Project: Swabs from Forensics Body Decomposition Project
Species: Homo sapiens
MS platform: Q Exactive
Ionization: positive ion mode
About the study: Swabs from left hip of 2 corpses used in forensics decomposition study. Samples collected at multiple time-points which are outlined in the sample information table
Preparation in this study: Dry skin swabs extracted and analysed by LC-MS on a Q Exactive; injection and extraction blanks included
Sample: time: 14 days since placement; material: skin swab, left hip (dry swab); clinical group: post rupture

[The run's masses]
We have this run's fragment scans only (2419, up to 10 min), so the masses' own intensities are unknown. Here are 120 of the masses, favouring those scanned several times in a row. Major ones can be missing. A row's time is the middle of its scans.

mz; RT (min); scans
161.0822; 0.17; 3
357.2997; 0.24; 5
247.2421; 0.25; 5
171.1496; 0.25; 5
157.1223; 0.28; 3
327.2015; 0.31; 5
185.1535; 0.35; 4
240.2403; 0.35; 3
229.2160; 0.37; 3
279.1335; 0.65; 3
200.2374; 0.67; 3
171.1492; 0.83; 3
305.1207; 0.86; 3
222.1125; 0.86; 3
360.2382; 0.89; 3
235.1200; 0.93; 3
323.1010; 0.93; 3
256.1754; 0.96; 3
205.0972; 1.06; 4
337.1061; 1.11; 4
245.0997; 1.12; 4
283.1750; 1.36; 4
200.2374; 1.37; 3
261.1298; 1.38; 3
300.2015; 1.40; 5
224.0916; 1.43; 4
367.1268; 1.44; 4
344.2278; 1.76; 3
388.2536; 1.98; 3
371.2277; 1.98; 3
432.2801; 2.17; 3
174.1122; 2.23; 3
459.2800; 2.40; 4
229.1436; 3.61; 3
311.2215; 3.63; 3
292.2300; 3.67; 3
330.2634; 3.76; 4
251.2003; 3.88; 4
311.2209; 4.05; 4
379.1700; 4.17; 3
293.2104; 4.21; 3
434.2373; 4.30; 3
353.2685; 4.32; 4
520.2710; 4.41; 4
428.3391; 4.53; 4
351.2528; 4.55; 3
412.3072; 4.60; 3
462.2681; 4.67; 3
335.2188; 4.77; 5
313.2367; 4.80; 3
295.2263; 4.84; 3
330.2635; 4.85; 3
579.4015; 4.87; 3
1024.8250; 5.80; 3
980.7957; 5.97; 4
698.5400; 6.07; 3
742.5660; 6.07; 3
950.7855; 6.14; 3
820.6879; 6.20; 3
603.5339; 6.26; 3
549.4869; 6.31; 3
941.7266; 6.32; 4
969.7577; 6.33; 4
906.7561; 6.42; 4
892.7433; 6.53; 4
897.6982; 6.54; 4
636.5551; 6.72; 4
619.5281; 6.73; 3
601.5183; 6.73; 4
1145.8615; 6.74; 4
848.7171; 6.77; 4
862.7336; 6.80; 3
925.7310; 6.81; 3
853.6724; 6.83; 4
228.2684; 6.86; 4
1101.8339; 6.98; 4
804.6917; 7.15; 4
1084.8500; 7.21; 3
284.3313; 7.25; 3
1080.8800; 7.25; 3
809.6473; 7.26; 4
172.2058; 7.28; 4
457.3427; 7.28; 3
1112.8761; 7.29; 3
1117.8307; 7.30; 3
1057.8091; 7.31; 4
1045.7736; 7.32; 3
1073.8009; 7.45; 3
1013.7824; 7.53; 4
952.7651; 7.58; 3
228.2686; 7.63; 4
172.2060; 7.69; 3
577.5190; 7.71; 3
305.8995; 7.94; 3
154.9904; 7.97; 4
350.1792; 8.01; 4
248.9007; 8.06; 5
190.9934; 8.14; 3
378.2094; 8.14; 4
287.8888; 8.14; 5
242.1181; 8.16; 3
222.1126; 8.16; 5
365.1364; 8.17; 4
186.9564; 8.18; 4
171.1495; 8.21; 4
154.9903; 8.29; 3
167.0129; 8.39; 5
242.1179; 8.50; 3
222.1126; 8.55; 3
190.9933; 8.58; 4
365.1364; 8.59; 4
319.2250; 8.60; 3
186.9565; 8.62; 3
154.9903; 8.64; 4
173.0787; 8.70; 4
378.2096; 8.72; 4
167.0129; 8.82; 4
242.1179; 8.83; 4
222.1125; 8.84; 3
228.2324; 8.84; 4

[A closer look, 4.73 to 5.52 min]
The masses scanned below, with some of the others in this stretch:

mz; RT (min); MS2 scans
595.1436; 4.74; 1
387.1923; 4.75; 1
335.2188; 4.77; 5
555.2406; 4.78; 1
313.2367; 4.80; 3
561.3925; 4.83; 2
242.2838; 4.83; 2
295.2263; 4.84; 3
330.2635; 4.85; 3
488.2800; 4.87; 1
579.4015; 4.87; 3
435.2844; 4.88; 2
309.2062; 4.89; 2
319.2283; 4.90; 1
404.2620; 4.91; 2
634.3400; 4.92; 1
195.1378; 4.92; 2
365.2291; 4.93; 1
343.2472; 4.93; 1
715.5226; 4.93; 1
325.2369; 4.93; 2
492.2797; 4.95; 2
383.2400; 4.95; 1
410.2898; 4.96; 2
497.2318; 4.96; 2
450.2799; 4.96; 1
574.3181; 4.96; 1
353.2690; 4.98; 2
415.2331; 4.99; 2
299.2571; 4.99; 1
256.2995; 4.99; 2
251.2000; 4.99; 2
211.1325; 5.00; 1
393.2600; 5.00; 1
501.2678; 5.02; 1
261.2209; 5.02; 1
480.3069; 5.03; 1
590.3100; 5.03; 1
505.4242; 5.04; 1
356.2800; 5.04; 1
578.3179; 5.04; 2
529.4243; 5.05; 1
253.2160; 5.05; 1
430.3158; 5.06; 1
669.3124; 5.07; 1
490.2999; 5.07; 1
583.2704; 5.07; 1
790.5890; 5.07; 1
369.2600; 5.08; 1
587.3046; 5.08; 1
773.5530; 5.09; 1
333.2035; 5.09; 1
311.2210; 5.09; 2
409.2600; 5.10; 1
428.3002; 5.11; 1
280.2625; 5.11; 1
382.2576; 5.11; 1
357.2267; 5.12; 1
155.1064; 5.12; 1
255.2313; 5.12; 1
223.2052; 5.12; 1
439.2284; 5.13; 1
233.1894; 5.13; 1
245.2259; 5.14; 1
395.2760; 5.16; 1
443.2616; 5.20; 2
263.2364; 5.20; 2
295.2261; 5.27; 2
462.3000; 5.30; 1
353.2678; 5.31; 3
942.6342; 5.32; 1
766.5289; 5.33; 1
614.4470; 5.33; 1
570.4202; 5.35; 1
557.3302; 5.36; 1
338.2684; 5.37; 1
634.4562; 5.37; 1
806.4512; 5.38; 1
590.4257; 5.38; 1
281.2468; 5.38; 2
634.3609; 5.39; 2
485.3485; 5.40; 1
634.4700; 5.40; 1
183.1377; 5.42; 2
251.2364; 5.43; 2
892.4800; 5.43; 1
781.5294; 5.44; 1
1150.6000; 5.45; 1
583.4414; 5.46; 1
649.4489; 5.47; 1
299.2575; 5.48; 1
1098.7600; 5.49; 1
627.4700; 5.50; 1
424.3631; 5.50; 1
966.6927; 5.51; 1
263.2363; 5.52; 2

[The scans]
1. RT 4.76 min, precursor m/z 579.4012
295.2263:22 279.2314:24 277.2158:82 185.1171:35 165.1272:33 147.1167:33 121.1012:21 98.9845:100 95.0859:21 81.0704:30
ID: Low-mass fragments fit 147.1167 C11H15+, 95.0859 C7H11+, 81.0704 C6H9+. Formula candidates: C30H60O8P+, score 0.48. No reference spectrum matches.

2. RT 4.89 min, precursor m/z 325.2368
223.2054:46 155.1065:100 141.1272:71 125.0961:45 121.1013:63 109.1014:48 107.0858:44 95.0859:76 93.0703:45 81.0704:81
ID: Ion formula C19H33O4+; adduct and structure open. Confidence 0.99.
Peaks: 81.0704 C6H9+; 93.0703 C7H9+; 95.0859 C7H11+; 107.0858 C8H11+; 109.1014 C8H13+; 125.0961 C8H13O+; 141.1272 C9H17O+; 155.1065 C9H15O2+; 223.2054 C15H27O+

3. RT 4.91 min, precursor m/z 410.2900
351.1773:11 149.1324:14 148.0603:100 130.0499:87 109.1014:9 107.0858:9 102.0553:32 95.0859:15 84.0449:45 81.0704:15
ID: C23H40NO5+; most likely C23H39NO5 as [M+H]+. No structure assigned. Confidence 0.96. Class: Carboxylic acids and derivatives.
Peaks: 81.0704 C6H9+; 84.0449 C4H6NO+; 95.0859 C7H11+; 102.0553 C4H8NO2+; 107.0858 C8H11+; 109.1014 C8H13+; 130.0499 C5H8NO3+; 148.0603 C5H10NO4+; 149.1324 C11H17+

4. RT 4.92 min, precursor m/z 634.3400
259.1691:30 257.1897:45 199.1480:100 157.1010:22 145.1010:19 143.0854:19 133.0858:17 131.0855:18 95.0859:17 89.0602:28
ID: C30H52NO13+; most likely C30H48O13 as [M+NH4]+. No structure assigned. Confidence 0.97.
Peaks: 89.0602 C4H9O2+; 95.0859 C7H11+; 131.0855 C10H11+; 143.0854 C11H11+; 145.1010 C11H13+; 157.1010 C12H13+; 199.1480 C15H19+; 257.1897 C18H25O+; 259.1691 C17H23O2+

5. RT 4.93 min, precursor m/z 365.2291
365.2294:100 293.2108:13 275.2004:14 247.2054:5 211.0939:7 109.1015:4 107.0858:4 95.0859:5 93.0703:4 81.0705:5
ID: C19H34NaO5+; most likely C19H34O5 as [M+Na]+. No structure assigned. This ion alone may not settle the call. Confidence 0.74.
Peaks: 81.0705 C6H9+; 93.0703 C7H9+; 95.0859 C7H11+; 107.0858 C8H11+; 109.1015 C8H13+; 211.0939 C9H16NaO4+; 247.2054 C17H27O+; 275.2004 C18H27O2+; 365.2294 precursor

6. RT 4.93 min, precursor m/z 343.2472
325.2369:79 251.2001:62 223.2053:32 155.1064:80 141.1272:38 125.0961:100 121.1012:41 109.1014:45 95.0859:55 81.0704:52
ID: Elutes with scan 5, and together they fit one molecule, C19H34O5, as [M+Na]+ there and [M+H]+ here. That would make the ion C19H35O5+.
Peaks: 81.0704 C6H9+; 95.0859 C7H11+; 109.1014 C8H13+; 125.0961 C8H13O+; 141.1272 C9H17O+; 155.1064 C9H15O2+; 223.2053 C15H27O+; 251.2001 C16H27O2+ loss of C3H8O3; 325.2369 C19H33O4+ loss of H2O

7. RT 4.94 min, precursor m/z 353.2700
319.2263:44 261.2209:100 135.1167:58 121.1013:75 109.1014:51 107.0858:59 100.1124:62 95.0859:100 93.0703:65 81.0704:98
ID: Likely the lipid MG 18:3 (C21H36O4, [M+H]+). Confidence 0.90.
Peaks: 81.0704 C6H9+; 93.0703 C7H9+; 95.0859 C7H11+; 107.0858 C8H11+; 109.1014 C8H13+; 135.1167 C10H15+; 261.2209 C18H29O+ loss of C3H8O3; 319.2263 C20H31O3+

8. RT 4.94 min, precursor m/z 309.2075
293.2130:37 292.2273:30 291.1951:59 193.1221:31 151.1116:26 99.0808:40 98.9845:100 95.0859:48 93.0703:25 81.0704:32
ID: Ion formula C18H29O4+; adduct and structure open. Confidence 0.99.
Peaks: 81.0704 C6H9+; 93.0703 C7H9+; 95.0859 C7H11+; 99.0808 C6H11O+; 151.1116 C10H15O+; 193.1221 C12H17O2+; 291.1951 C18H27O3+ loss of H2O

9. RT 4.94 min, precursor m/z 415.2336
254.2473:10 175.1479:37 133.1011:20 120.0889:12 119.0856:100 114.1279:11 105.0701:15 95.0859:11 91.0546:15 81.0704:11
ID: C21H35O8+; most likely C21H34O8 as [M+H]+. No structure assigned. Confidence 0.87.
Peaks: 81.0704 C6H9+; 91.0546 C7H7+; 95.0859 C7H11+; 105.0701 C8H9+; 119.0856 C9H11+; 175.1479 C13H19+
Possible structures for C21H34O8 [M+H]+ (probability): CC(=O)OC(C)C=CC1=C(C)CC(OC2OC(CO)C(O)C(O)C2O)CC1(C)C (in silico), p=0.11; other, p=0.89

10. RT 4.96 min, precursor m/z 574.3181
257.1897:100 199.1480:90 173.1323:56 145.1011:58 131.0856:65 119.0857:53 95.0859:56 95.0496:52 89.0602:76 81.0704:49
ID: C28H48NO11+; most likely C28H44O11 as [M+NH4]+. No structure assigned. Confidence 0.90.
Peaks: 81.0704 C6H9+; 89.0602 C4H9O2+; 95.0496 C6H7O+; 95.0859 C7H11+; 119.0857 C9H11+; 131.0856 C10H11+; 145.1011 C11H13+; 173.1323 C13H17+; 199.1480 C15H19+; 257.1897 C18H25O+

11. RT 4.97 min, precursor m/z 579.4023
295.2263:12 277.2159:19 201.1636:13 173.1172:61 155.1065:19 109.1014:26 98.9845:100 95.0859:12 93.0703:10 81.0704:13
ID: Low-mass fragments fit 109.1014 C8H13+, 95.0859 C7H11+, 93.0703 C7H9+, 81.0704 C6H9+. Formula candidates: C30H60O8P+, score 0.18. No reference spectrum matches.

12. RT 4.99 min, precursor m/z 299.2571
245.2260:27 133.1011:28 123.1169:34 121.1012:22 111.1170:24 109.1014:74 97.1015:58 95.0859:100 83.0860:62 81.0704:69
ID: Ion formula C18H35O3+; adduct and structure open. Confidence 1.00.
Peaks: 81.0704 C6H9+; 83.0860 C6H11+; 95.0859 C7H11+; 97.1015 C7H13+; 109.1014 C8H13+; 111.1170 C8H15+; 123.1169 C9H15+; 245.2260 C18H29+ loss of 3 H2O

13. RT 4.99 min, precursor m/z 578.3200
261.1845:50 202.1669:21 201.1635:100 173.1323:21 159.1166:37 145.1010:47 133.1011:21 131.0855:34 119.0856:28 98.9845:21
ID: C27H48NO12+; most likely C27H44O12 as [M+NH4]+. No structure assigned. Confidence 0.89.
Peaks: 119.0856 C9H11+; 131.0855 C10H11+; 145.1010 C11H13+; 159.1166 C12H15+; 173.1323 C13H17+; 201.1635 C15H21+; 261.1845 C17H25O2+

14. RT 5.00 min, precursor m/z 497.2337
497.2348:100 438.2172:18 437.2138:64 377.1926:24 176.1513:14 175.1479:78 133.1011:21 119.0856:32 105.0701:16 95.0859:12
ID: C23H38NaO10+; most likely C23H38O10 as [M+Na]+. No structure assigned. Confidence 0.88. Class: Carboxylic acids and derivatives. This ion alone may not settle the call.
Peaks: 95.0859 C7H11+; 105.0701 C8H9+; 119.0856 C9H11+; 175.1479 C13H19+; 377.1926 C19H30NaO6+; 437.2138 C21H34NaO8+ loss of C2H4O2; 497.2348 precursor

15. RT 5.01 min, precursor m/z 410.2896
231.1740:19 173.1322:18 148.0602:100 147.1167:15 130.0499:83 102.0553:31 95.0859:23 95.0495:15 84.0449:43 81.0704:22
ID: C23H40NO5+; most likely C23H39NO5 as [M+H]+. No structure assigned. Confidence 0.93. Class: Carboxylic acids and derivatives.
Peaks: 81.0704 C6H9+; 84.0449 C4H6NO+; 95.0495 C6H7O+; 95.0859 C7H11+; 102.0553 C4H8NO2+; 130.0499 C5H8NO3+; 147.1167 C11H15+; 148.0602 C5H10NO4+; 173.1322 C13H17+; 231.1740 C16H23O+

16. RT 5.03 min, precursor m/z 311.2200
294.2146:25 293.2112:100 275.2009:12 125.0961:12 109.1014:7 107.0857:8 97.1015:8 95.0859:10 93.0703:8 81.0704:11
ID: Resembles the [M+H]+ spectrum of FA 18:2;O (m/z 297.2424); the precursor differs by +O -H2. (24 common, 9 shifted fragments) Ion C18H31O4+, neutral C18H30O4. Treat the relationship as a lead only.
Peaks: 81.0704 C6H9+; 93.0703 C7H9+; 95.0859 C7H11+; 97.1015 C7H13+; 107.0857 C8H11+; 109.1014 C8H13+; 275.2009 C18H27O2+ loss of 2 H2O; 293.2112 C18H29O3+ loss of H2O

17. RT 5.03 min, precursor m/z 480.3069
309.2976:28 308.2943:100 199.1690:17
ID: Tentatively GP-NAE 18:1, CCCCCCCCC=CCCCCCCCC(=O)NCCOP(=O)(O)OCC(O)CO or a related isomer (C23H46NO7P, [M+H]+). Confidence 0.58. Class: Glycerophospholipids.
Peaks: 199.1690 C12H23O2+; 308.2943 C20H38NO+

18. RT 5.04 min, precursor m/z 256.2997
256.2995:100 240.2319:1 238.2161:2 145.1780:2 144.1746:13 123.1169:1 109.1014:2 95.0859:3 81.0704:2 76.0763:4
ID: Ion formula C17H38N+; adduct and structure open.

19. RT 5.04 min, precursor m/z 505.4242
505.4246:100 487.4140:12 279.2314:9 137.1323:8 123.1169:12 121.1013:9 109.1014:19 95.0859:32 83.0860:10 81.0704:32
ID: Ion formula C32H57O4+; adduct and structure open. Confidence 0.99.
Peaks: 81.0704 C6H9+; 83.0860 C6H11+; 95.0859 C7H11+; 109.1014 C8H13+; 123.1169 C9H15+; 137.1323 C10H17+; 279.2314 C18H31O2+; 487.4140 C32H55O3+ loss of H2O; 505.4246 precursor

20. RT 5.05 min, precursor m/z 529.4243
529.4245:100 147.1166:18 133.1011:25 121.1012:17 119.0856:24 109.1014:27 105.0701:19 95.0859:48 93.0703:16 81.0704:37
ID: Level 3: related to the [M+H-H2O]+ ion of Panaxatriol, CC1(C)CCCC(C)(C2CCC3(C)C2C(O)CC2C4(C)CCC(O)C(C)(C)C4C(O)CC23C)O1, with +C4H6O (+70.0419 Da). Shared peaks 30, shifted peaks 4. Ion formula C34H57O4+. Treat the relationship as a lead only.
Peaks: 81.0704 C6H9+; 93.0703 C7H9+; 95.0859 C7H11+; 105.0701 C8H9+; 109.1014 C8H13+; 119.0856 C9H11+; 147.1166 C11H15+; 529.4245 precursor

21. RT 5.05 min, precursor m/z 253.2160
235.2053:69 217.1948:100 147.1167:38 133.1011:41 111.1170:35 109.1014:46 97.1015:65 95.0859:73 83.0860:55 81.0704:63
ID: Ion formula C16H29O2+; adduct and structure open. Confidence 1.00. Class: Fatty Acyls.
Peaks: 81.0704 C6H9+; 83.0860 C6H11+; 95.0859 C7H11+; 97.1015 C7H13+; 109.1014 C8H13+; 111.1170 C8H15+; 217.1948 C16H25+ loss of 2 H2O; 235.2053 C16H27O+ loss of H2O

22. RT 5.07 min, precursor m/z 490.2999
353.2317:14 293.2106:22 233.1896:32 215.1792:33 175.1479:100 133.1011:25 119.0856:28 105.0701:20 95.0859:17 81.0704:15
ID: C24H44NO9+; most likely C24H40O9 as [M+NH4]+. No structure assigned. Confidence 0.95.
Peaks: 81.0704 C6H9+; 95.0859 C7H11+; 105.0701 C8H9+; 119.0856 C9H11+; 175.1479 C13H19+; 215.1792 C16H23+; 233.1896 C16H25O+; 293.2106 C18H29O3+; 353.2317 C20H33O5+

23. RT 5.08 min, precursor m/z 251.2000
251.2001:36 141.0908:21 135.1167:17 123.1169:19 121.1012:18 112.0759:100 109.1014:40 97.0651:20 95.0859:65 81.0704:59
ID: Ion formula C16H27O2+; adduct and structure open. Confidence 1.00.
Peaks: 81.0704 C6H9+; 95.0859 C7H11+; 97.0651 C6H9O+; 109.1014 C8H13+; 123.1169 C9H15+; 135.1167 C10H15+; 141.0908 C8H13O2+; 251.2001 precursor

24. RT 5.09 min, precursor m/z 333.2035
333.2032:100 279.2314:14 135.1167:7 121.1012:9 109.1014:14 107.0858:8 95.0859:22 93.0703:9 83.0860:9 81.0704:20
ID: Comes out with scan 16, and together they fit one molecule, C18H30O4, as [M+H]+ there and [M+Na]+ here. The ion is then C18H30NaO4+.
Peaks: 81.0704 C6H9+; 83.0860 C6H11+; 93.0703 C7H9+; 95.0859 C7H11+; 107.0858 C8H11+; 109.1014 C8H13+; 135.1167 C10H15+; 333.2032 precursor

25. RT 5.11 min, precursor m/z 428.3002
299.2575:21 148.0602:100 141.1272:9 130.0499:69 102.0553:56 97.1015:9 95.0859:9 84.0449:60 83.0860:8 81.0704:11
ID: C23H42NO6+; most likely C23H41NO6 as [M+H]+. No structure assigned. Confidence 0.94. Class: Carboxylic acids and derivatives.
Peaks: 81.0704 C6H9+; 83.0860 C6H11+; 84.0449 C4H6NO+; 95.0859 C7H11+; 97.1015 C7H13+; 102.0553 C4H8NO2+; 130.0499 C5H8NO3+; 141.1272 C9H17O+; 148.0602 C5H10NO4+; 299.2575 C18H35O3+

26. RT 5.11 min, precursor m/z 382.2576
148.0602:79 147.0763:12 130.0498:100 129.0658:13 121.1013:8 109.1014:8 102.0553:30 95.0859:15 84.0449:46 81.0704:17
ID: C21H36NO5+; most likely C21H35NO5 as [M+H]+. No structure assigned. Confidence 0.94. Class: Carboxylic acids and derivatives.
Peaks: 81.0704 C6H9+; 84.0449 C4H6NO+; 95.0859 C7H11+; 102.0553 C4H8NO2+; 109.1014 C8H13+; 130.0498 C5H8NO3+; 148.0602 C5H10NO4+

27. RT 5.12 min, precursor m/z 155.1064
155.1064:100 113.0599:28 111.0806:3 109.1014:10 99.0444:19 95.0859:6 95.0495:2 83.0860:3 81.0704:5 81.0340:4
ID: Ion formula C9H15O2+; adduct and structure open. Confidence 1.00.
Peaks: 81.0340 C5H5O+ loss of C4H10O; 81.0704 C6H9+ loss of C3H6O2; 83.0860 C6H11+ loss of C3H4O2; 95.0495 C6H7O+ loss of C3H8O; 95.0859 C7H11+ loss of C2H4O2; 99.0444 C5H7O2+ loss of C4H8; 109.1014 C8H13+ loss of CH2O2; 111.0806 C7H11O+ loss of C2H4O; 113.0599 C6H9O2+ loss of C3H6; 155.1064 precursor

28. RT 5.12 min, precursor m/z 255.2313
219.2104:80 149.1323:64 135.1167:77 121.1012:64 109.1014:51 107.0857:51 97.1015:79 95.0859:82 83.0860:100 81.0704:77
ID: Ion formula C16H31O2+; adduct and structure open. Confidence 1.00. Class: Fatty Acyls.
Peaks: 81.0704 C6H9+; 83.0860 C6H11+; 95.0859 C7H11+; 97.1015 C7H13+; 107.0857 C8H11+; 109.1014 C8H13+; 135.1167 C10H15+; 219.2104 C16H27+ loss of 2 H2O

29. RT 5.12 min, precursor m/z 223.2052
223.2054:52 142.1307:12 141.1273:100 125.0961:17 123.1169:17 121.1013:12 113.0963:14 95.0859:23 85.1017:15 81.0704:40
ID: Ion formula C15H27O+; adduct and structure open. Confidence 1.00.
Peaks: 81.0704 C6H9+; 85.1017 C6H13+; 95.0859 C7H11+; 113.0963 C7H13O+; 123.1169 C9H15+; 125.0961 C8H13O+ loss of C7H14; 141.1273 C9H17O+ loss of C6H10; 223.2054 precursor

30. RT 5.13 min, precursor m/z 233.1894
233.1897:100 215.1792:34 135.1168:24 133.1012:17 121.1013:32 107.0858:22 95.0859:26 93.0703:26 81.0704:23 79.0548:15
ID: Ion formula C16H25O+; adduct and structure open. Confidence 1.00.
Peaks: 79.0548 C6H7+; 81.0704 C6H9+; 93.0703 C7H9+; 95.0859 C7H11+; 107.0858 C8H11+; 135.1168 C10H15+ loss of C6H10O; 215.1792 C16H23+ loss of H2O; 233.1897 precursor

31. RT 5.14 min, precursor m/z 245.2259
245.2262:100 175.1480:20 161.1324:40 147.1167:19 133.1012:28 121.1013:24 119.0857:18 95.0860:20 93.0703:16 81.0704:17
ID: Ion formula C18H29+; adduct and structure open. Confidence 1.00.
Peaks: 81.0704 C6H9+; 93.0703 C7H9+; 95.0860 C7H11+; 119.0857 C9H11+; 147.1167 C11H15+ loss of C7H14; 161.1324 C12H17+ loss of C6H12; 175.1480 C13H19+ loss of C5H10; 245.2262 precursor

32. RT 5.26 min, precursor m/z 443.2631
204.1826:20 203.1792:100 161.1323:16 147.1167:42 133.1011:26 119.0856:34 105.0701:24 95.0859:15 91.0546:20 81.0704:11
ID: C23H39O8+; most likely C23H38O8 as [M+H]+. No structure assigned. Confidence 0.77.
Peaks: 81.0704 C6H9+; 91.0546 C7H7+; 95.0859 C7H11+; 105.0701 C8H9+; 119.0856 C9H11+; 147.1167 C11H15+; 161.1323 C12H17+; 203.1792 C15H23+
Possible structures for C23H38O8 [M+H]+ (probability): Cochliobolin E, CC(=O)OCC1C2C(COC3OC(CO)C(O)C(O)C3O)=C(C)C1(C)CCC2C(C)C, p=0.20; other, p=0.80

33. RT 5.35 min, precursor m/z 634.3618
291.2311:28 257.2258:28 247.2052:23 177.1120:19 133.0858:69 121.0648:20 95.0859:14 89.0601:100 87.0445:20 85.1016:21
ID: Low-mass fragments fit 95.0859 C7H11+, 89.0601 C4H9O2+, 87.0445 C4H7O2+, 85.1016 C6H13+. Possible markers: 89.0601 (polyethylene glycol unit). Formula candidates: C27H56NO15+, score 0.10. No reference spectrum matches.

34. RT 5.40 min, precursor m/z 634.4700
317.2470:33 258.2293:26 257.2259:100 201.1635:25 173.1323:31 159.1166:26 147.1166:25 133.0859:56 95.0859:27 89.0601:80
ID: Low-mass fragments fit 173.1323 C13H17+, 159.1166 C12H15+, 147.1166 C11H15+, 95.0859 C7H11+, 89.0601 C4H9O2+. Possible markers: 89.0601 (polyethylene glycol unit). Formula candidates: C34H68NO7S+, score 0.42. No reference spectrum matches.

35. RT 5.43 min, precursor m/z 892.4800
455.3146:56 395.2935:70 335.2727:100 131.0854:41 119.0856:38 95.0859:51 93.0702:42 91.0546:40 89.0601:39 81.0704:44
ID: Low-mass fragments fit 131.0854 C10H11+, 119.0856 C9H11+, 95.0859 C7H11+, 93.0702 C7H9+, 91.0546 C7H7+, 89.0601 C4H9O2+, 81.0704 C6H9+. Possible markers: 91.0546 (benzyl or tropylium), 89.0601 (polyethylene glycol unit). No confident formula. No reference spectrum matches.

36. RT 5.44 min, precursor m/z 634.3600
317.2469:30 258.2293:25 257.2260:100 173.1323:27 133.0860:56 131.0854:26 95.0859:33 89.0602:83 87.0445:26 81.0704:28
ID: Low-mass fragments fit 173.1323 C13H17+, 131.0854 C10H11+, 95.0859 C7H11+, 89.0602 C4H9O2+, 87.0445 C4H7O2+, 81.0704 C6H9+. Possible markers: 89.0602 (polyethylene glycol unit). Formula candidates: C34H52NO10+, score 0.09. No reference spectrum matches.

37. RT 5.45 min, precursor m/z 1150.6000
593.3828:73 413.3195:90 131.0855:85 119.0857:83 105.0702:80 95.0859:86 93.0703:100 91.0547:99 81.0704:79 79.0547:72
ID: Tentative composition C55H92NO24+. Confidence 0.53.
Peaks: 79.0547 C6H7+; 81.0704 C6H9+; 91.0547 C7H7+; 93.0703 C7H9+; 95.0859 C7H11+; 105.0702 C8H9+; 119.0857 C9H11+; 131.0855 C10H11+; 413.3195 C31H41+

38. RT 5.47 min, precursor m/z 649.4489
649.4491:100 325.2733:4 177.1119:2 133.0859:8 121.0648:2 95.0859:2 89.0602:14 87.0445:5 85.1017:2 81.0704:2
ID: C32H66NaO11+; most likely C32H66O11 as [M+Na]+. No structure assigned. Confidence 0.84. Class: Organooxygen compounds. This ion alone may not settle the call.
Peaks: 81.0704 C6H9+; 85.1017 C6H13+; 87.0445 C4H7O2+; 89.0602 C4H9O2+; 95.0859 C7H11+; 121.0648 C8H9O+; 177.1119 C8H17O4+; 649.4491 precursor

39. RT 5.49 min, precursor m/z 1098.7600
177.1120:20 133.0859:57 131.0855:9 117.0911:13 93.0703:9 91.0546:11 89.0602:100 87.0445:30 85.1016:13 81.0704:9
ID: Low-mass fragments fit 131.0855 C10H11+, 93.0703 C7H9+, 91.0546 C7H7+, 89.0602 C4H9O2+, 87.0445 C4H7O2+, 85.1016 C6H13+, 81.0704 C6H9+. Possible markers: 89.0602 (polyethylene glycol unit). No confident formula. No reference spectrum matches.

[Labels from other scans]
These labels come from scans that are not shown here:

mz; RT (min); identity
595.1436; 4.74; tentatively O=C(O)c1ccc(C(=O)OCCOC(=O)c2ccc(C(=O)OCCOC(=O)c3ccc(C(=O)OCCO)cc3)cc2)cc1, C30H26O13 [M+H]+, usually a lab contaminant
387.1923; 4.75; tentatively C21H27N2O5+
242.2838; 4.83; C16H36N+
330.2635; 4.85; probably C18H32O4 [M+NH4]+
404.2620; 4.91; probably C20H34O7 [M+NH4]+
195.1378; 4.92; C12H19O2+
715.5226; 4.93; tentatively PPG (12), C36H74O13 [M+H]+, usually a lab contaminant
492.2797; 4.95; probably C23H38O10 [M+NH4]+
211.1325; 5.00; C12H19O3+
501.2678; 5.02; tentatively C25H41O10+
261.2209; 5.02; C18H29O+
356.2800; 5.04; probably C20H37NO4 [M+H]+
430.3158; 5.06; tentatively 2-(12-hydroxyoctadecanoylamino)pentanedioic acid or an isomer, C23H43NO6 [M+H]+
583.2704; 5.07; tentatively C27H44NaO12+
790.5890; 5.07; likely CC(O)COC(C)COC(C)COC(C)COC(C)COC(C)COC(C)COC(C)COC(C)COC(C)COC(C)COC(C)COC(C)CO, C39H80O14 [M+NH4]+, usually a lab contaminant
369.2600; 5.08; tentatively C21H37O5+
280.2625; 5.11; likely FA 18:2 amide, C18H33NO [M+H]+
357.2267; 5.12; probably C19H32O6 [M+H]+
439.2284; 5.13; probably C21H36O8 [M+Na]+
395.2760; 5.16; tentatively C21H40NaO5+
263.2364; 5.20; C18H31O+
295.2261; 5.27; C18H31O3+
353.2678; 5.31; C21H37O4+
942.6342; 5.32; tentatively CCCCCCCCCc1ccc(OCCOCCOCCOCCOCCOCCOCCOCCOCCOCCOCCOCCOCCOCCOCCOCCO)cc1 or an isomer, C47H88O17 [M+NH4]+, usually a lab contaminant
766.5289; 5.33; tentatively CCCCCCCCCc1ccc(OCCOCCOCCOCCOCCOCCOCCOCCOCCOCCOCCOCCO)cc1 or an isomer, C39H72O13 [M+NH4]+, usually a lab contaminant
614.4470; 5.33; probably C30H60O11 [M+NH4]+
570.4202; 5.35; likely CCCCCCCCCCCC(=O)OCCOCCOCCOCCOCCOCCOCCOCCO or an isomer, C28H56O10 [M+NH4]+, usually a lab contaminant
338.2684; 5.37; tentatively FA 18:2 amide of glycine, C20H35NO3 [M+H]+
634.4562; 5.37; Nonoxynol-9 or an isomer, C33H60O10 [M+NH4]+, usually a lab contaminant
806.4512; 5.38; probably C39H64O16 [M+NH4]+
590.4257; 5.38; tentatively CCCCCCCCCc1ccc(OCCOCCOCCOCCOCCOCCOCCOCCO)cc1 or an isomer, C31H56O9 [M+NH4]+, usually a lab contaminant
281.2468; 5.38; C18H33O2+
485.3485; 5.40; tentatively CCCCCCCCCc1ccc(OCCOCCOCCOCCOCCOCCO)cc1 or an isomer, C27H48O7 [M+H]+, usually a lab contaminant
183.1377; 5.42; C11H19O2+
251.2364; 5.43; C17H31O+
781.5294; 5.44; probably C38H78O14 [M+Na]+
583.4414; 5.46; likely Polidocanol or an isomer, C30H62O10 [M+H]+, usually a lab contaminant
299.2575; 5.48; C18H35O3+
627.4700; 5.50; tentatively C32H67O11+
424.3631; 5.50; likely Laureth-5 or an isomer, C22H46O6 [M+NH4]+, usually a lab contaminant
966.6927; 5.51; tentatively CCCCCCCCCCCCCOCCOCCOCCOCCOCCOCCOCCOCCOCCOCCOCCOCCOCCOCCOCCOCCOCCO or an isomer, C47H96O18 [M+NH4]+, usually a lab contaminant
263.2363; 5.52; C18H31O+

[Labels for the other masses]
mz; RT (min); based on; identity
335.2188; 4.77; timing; probably [M+Na]+ of the molecule that gives 330.2635 (C18H32O4)
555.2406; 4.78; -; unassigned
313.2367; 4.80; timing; probably [M+H]+ of the molecule that gives 330.2635 (C18H32O4)
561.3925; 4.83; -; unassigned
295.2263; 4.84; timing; probably [M+H-H2O]+ of the molecule that gives 330.2635 (C18H32O4)
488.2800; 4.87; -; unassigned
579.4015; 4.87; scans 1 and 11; unassigned
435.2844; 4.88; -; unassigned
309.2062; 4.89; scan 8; C18H29O4+
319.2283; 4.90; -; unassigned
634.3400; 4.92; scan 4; probably C30H48O13 [M+NH4]+
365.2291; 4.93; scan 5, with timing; probably [M+Na]+ of the molecule that gives 343.2472 (C19H34O5)
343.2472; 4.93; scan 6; probably C19H34O5 [M+H]+
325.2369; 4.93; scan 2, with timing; probably [M+H-H2O]+ of the molecule that gives 343.2472 (C19H34O5)
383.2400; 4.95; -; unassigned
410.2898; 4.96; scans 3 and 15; probably C23H39NO5 [M+H]+
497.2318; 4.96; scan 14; probably C23H38O10 [M+Na]+
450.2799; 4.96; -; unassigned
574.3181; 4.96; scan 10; probably C28H44O11 [M+NH4]+
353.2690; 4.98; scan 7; likely MG 18:3, C21H36O4 [M+H]+
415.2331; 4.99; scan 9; probably C21H34O8 [M+H]+
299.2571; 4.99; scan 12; C18H35O3+
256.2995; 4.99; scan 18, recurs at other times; probably C17H38N+ (perhaps background, or a peak's tail)
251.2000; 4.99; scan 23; C16H27O2+
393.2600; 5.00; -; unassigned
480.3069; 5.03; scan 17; tentatively GP-NAE 18:1 or an isomer, C23H46NO7P [M+H]+
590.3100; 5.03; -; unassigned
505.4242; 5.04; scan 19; C32H57O4+
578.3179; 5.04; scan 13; probably C27H44O12 [M+NH4]+
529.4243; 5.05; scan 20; C34H57O4+
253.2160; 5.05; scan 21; C16H29O2+
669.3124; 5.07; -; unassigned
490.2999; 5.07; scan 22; probably C24H40O9 [M+NH4]+
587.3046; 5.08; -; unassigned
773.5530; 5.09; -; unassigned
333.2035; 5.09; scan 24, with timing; probably [M+Na]+ of the molecule that gives 311.2210 (C18H30O4)
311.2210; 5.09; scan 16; probably C18H30O4 [M+H]+
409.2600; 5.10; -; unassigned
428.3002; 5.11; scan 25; probably C23H41NO6 [M+H]+
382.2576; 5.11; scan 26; probably C21H35NO5 [M+H]+
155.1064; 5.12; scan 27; C9H15O2+
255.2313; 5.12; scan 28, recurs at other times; C16H31O2+ (perhaps background, or a peak's tail)
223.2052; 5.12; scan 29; C15H27O+
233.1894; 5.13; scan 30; C16H25O+
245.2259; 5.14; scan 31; C18H29+
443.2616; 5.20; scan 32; probably C23H38O8 [M+H]+
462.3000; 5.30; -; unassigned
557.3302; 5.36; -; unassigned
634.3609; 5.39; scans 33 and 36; unassigned
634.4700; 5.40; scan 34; unassigned
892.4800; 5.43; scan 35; unassigned
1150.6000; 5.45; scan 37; tentatively C55H92NO24+
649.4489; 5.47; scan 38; probably C32H66O11 [M+Na]+
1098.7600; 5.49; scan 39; unassigned

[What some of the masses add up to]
- At 4.85 min, 4 masses probably come from one molecule, C18H32O4: 330.2635 [M+NH4]+, 313.2367 [M+H]+, 335.2188 [M+Na]+ and 295.2263 [M+H-H2O]+.
- At 4.93 min, 3 masses probably come from one molecule, C19H34O5: 343.2472 [M+H]+, 365.2291 [M+Na]+ and 325.2369 [M+H-H2O]+.
- At 5.09 min, 2 masses probably come from one molecule, C18H30O4: 311.2210 [M+H]+ and 333.2035 [M+Na]+.